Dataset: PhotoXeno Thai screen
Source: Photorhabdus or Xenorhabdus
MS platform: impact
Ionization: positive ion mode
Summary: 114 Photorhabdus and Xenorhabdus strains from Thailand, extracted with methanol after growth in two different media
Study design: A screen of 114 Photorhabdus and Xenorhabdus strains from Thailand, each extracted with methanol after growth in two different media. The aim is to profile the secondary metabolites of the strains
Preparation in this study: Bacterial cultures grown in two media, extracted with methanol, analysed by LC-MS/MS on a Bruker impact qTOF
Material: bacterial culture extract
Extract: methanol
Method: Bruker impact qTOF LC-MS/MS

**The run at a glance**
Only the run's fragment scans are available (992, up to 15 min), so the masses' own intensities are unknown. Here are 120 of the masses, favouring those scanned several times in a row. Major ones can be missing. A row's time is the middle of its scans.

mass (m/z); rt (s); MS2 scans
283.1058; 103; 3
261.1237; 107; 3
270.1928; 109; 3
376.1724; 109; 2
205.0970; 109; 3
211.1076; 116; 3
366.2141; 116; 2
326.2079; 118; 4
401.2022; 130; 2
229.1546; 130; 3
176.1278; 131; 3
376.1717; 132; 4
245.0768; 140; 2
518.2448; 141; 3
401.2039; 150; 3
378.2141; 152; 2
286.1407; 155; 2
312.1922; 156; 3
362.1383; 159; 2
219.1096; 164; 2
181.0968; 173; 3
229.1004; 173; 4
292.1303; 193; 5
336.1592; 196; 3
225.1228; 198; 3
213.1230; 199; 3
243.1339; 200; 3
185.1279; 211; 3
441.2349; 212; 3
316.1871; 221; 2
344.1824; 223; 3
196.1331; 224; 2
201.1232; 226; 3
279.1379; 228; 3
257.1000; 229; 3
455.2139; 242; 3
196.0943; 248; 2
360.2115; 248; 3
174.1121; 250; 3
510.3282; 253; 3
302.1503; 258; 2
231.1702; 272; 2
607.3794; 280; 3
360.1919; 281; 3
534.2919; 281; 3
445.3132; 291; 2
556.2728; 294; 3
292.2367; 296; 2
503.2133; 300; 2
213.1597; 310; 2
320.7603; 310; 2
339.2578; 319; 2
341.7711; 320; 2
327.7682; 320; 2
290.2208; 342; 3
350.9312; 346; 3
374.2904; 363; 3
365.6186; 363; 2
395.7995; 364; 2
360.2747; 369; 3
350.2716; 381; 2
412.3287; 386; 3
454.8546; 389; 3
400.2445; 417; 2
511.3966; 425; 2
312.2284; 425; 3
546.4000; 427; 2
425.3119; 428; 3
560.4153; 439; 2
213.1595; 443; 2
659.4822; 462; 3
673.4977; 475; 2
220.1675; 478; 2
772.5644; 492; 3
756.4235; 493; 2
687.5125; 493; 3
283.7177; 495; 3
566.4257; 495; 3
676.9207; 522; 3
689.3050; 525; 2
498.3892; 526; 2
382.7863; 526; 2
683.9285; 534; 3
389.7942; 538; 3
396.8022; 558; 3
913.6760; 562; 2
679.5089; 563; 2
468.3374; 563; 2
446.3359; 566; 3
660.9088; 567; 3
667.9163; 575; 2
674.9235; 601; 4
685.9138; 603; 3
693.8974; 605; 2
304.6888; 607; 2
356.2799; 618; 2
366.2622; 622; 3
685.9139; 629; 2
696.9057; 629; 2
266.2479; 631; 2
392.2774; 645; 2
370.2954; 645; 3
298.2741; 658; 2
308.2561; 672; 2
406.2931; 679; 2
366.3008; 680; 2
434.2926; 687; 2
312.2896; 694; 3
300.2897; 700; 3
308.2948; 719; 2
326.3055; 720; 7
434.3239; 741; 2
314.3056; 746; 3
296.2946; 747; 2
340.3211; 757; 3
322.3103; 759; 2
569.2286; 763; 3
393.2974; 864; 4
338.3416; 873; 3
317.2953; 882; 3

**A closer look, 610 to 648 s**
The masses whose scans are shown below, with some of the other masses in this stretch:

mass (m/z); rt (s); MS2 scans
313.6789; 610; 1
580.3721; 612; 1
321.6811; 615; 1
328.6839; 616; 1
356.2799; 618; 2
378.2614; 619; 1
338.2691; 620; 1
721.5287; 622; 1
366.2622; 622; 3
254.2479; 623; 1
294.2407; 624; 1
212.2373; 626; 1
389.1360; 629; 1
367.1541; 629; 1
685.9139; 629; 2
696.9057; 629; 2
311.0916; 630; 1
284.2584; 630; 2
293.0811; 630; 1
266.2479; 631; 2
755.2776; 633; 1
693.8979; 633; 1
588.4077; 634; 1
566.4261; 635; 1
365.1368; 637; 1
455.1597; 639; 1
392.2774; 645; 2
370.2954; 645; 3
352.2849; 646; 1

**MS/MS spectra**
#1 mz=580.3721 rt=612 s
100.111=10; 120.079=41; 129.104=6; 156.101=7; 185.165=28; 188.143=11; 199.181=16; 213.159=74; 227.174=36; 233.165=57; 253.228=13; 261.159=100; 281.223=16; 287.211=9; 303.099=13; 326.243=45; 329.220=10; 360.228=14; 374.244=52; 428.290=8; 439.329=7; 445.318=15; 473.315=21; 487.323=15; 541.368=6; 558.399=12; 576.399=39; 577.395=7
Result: Small ions: 100.111 C6H14N+. No confident formula. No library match.

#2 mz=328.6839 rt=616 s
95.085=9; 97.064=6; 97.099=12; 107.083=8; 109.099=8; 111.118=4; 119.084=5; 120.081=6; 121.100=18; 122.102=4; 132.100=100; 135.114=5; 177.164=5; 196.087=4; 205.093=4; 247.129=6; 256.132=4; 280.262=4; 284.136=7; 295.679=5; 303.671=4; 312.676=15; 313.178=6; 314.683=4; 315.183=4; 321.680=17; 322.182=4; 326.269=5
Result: Small ions: 97.099 C7H13+, 95.085 C7H11+. No confident formula. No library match.

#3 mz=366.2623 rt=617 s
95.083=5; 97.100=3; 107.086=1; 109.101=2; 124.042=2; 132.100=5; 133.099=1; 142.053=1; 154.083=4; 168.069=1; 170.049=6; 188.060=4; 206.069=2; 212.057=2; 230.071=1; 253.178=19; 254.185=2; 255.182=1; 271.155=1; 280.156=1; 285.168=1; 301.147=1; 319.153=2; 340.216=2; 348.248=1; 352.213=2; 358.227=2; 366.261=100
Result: Small ions: 109.101 C8H13+, 107.086 C8H11+, 97.100 C7H13+. No confident formula. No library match.

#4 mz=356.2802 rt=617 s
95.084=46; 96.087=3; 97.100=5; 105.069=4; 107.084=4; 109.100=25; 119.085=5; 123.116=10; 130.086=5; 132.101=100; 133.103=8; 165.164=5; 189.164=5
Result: C20H38NO4+; most likely C20H37NO4 as [M+H]+. No structure assigned.
Assigned peaks: 189.164: C14H21+; 165.164: C12H21+; 132.101: C6H14NO2+; 130.086: C6H12NO2+; 123.116: C9H15+; 119.085: C9H11+; 109.100: C8H13+; 107.084: C8H11+; 97.100: C7H13+; 95.084: C7H11+

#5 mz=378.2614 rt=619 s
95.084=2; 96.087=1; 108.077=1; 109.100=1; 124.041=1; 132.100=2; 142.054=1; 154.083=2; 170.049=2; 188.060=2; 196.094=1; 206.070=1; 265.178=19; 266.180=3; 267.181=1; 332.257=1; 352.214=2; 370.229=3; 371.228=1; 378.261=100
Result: Appears at about the same time as scan 4, and the two masses fit one molecule, C20H37NO4, as [M+H]+ there and [M+Na]+ here. The ion is then C20H37NNaO4+.
Assigned peaks: 378.261: precursor; 332.257: C19H35NNaO2+ loss of CH2O2; 154.083: C6H13NNaO2+; 132.100: C6H14NO2+; 108.077: C5H11NNa+

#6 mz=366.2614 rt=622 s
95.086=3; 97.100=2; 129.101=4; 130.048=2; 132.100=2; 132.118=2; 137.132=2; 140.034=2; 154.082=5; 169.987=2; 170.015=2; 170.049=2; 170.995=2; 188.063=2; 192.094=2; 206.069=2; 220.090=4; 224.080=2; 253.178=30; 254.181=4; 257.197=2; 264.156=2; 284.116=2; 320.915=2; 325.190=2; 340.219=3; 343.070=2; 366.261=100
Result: Small ions: 137.132 C10H17+, 97.100 C7H13+, 95.086 C7H11+. No confident formula. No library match.

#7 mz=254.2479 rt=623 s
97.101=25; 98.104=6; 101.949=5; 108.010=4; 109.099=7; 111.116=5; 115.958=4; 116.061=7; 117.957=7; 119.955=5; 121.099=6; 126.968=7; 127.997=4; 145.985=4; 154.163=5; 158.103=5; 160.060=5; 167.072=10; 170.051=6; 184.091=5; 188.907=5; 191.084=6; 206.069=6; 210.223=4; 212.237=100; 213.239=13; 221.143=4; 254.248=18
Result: Best ion formula, uncertain: C16H32NO+.
Assigned peaks: 254.248: precursor; 212.237: C14H30N+ loss of C2H2O; 210.223: C14H28N+ loss of C2H4O; 121.099: C9H13+; 111.116: C8H15+; 109.099: C8H13+; 97.101: C7H13+

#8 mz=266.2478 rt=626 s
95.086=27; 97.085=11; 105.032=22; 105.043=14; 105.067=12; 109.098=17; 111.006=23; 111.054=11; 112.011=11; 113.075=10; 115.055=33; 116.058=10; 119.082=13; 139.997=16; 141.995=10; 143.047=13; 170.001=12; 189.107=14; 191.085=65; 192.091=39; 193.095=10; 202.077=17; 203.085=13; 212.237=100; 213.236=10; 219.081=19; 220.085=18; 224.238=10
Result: Best ion formula, uncertain: C17H32NO+. This ion alone may not settle the call. Much of the strong signal is not assigned to this ion.

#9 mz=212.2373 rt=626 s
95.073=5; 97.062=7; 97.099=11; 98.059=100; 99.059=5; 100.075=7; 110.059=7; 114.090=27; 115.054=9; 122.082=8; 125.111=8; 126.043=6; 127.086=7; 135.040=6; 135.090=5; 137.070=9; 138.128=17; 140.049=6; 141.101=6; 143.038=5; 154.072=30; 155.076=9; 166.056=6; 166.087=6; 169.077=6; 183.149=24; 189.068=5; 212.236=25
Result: Best ion formula, uncertain: C14H30N+. Possibly formed in the source. Much of the strong signal is not assigned to this ion.

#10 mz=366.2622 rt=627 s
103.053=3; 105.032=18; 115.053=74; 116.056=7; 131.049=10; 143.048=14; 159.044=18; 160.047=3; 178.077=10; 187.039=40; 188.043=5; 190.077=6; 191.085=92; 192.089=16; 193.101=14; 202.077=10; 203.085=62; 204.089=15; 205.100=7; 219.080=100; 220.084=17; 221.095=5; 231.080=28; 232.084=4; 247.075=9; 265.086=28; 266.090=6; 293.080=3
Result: Best ion formula, uncertain: C19H37NNaO4+. This ion alone may not settle the call.

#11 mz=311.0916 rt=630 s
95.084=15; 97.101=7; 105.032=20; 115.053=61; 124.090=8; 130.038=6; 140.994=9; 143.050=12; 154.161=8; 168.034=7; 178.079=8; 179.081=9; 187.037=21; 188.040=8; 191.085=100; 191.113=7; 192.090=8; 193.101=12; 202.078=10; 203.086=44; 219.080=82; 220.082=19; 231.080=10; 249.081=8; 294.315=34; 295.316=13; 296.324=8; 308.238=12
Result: Best ion formula, uncertain: C18H15O5+.
Assigned peaks: 231.080: C17H11O+ loss of CH4O4; 219.080: C16H11O+ loss of C2H4O4; 203.086: C16H11+; 193.101: C15H13+; 191.085: C15H11+; 187.037: C11H7O3+; 143.050: C10H7O+; 115.053: C9H7+; 105.032: C7H5O+

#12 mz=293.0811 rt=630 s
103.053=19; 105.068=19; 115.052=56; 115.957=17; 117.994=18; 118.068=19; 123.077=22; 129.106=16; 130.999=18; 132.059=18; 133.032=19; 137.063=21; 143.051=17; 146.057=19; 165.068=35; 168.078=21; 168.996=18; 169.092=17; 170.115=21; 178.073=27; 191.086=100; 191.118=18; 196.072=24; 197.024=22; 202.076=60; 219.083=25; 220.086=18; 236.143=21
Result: Best ion formula, uncertain: C18H13O4+. This scan alone may not settle the call. Much of the strong signal is not assigned to this ion.

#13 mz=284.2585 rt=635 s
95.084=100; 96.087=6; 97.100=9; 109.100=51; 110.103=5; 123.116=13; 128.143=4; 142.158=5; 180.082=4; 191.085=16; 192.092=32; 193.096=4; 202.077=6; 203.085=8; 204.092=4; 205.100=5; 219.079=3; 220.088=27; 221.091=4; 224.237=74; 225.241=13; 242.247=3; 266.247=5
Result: Best ion formula, uncertain: C17H34NO2+.
Assigned peaks: 266.247: C17H32NO+ loss of H2O; 224.237: C15H30N+ loss of C2H4O2; 142.158: C9H20N+; 128.143: C8H18N+; 123.116: C9H15+; 109.100: C8H13+; 97.100: C7H13+; 95.084: C7H11+

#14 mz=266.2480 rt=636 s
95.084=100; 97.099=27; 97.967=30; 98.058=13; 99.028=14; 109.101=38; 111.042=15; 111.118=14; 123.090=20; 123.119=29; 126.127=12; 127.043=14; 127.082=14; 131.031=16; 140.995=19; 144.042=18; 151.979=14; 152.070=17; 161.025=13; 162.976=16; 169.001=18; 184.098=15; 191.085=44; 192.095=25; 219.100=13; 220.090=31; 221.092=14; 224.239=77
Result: The ion is C17H32NO+. This scan alone may not settle the call. Much of the strong signal is not assigned to this ion.

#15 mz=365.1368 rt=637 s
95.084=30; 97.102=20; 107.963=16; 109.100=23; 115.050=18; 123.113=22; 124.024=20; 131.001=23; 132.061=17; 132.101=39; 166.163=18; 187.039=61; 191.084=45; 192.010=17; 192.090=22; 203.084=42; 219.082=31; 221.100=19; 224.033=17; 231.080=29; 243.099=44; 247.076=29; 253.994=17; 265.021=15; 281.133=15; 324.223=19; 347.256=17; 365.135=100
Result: Best ion formula, uncertain: C22H21O5+.

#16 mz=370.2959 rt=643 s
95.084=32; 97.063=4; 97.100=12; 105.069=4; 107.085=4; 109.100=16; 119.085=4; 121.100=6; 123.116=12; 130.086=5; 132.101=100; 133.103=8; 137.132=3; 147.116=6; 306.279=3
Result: Best ion formula, uncertain: C21H40NO4+.
Assigned peaks: 147.116: C11H15+; 132.101: C6H14NO2+; 130.086: C6H12NO2+; 123.116: C9H15+; 121.100: C9H13+; 109.100: C8H13+; 97.100: C7H13+; 95.084: C7H11+

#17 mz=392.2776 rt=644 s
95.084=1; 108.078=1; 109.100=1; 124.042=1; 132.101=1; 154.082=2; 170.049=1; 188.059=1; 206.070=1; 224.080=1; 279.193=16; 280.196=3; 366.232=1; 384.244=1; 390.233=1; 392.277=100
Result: C21H39NNaO4+; most likely C21H39NO4 as [M+Na]+. No structure assigned. This ion alone may not settle the call.
Assigned peaks: 392.277: precursor; 154.082: C6H13NNaO2+; 132.101: C6H14NO2+; 109.100: C8H13+; 108.078: C5H11NNa+

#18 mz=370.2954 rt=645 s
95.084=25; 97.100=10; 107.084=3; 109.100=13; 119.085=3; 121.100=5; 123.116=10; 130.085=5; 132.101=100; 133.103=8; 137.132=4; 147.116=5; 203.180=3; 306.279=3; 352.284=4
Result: Appears at about the same time as scan 17, and together they fit one molecule, C21H39NO4, as [M+Na]+ there and [M+H]+ here. So this ion is probably C21H40NO4+.
Assigned peaks: 147.116: C11H15+; 132.101: C6H14NO2+; 130.085: C6H12NO2+; 123.116: C9H15+; 121.100: C9H13+; 109.100: C8H13+; 97.100: C7H13+; 95.084: C7H11+

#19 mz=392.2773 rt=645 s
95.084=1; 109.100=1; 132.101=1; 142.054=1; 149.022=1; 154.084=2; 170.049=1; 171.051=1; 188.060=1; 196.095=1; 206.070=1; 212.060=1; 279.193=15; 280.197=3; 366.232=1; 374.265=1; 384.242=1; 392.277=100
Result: Best ion formula, uncertain: C21H39NNaO4+. This ion alone may not settle the call.
Assigned peaks: 392.277: precursor; 374.265: C21H37NNaO3+ loss of H2O; 132.101: C6H14NO2+; 109.100: C8H13+

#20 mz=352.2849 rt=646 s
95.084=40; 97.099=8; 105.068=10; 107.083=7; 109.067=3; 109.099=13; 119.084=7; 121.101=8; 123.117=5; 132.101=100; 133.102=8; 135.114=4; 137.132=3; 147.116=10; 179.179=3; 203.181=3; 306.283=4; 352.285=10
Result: The ion is C21H38NO3+.
Assigned peaks: 352.285: precursor; 147.116: C11H15+; 132.101: C6H14NO2+; 123.117: C9H15+; 121.101: C9H13+; 119.084: C9H11+; 109.099: C8H13+; 107.083: C8H11+; 105.068: C8H9+; 97.099: C7H13+; 95.084: C7H11+

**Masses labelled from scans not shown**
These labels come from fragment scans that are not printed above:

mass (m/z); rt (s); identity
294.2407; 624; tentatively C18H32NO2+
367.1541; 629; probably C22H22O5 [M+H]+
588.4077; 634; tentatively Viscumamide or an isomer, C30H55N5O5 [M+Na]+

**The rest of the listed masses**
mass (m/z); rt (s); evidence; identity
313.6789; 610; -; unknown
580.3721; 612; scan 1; unknown
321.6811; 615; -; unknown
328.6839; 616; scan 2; unknown
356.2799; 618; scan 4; probably C20H37NO4 [M+H]+
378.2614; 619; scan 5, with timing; probably [M+Na]+ of the molecule that gives 356.2799 (C20H37NO4)
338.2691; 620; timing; probably [M+H-H2O]+ of the molecule that gives 356.2799 (C20H37NO4)
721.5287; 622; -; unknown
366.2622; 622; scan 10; tentatively C19H37NNaO4+
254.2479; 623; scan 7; tentatively C16H32NO+
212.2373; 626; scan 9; tentatively C14H30N+ (the spectrum may be mixed)
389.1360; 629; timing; probably [M+Na]+ of the molecule that gives 367.1541 (C22H22O5)
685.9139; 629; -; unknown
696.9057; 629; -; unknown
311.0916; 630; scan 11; tentatively C18H15O5+
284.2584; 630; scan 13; tentatively C17H34NO2+
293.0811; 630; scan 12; tentatively C18H13O4+ (the spectrum may be mixed)
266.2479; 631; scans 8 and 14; tentatively C17H32NO+ (the spectrum may be mixed)
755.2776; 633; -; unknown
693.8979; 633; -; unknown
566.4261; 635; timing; probably [M+H]+ of the molecule that gives 588.4077 (tentatively Viscumamide or an isomer)
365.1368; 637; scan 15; tentatively C22H21O5+
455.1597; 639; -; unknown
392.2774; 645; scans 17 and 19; probably C21H39NO4 [M+Na]+
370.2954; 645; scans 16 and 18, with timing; probably [M+H]+ of the molecule that gives 392.2774 (C21H39NO4)
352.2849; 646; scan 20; C21H38NO3+

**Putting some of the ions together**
- At 618 s, 3 masses probably come from one molecule, C20H37NO4: 356.2799 [M+H]+, 378.2614 [M+Na]+ and 338.2691 [M+H-H2O]+.
- At 629 s, 2 masses probably come from one molecule, C22H22O5: 367.1541 [M+H]+ and 389.1360 [M+Na]+.
- At 634 s, 2 masses probably come from one molecule, tentatively Viscumamide or an isomer (C30H55N5O5): 588.4077 [M+Na]+ and 566.4261 [M+H]+.
- At 645 s, 2 masses probably come from one molecule, C21H39NO4: 392.2774 [M+Na]+ and 370.2954 [M+H]+.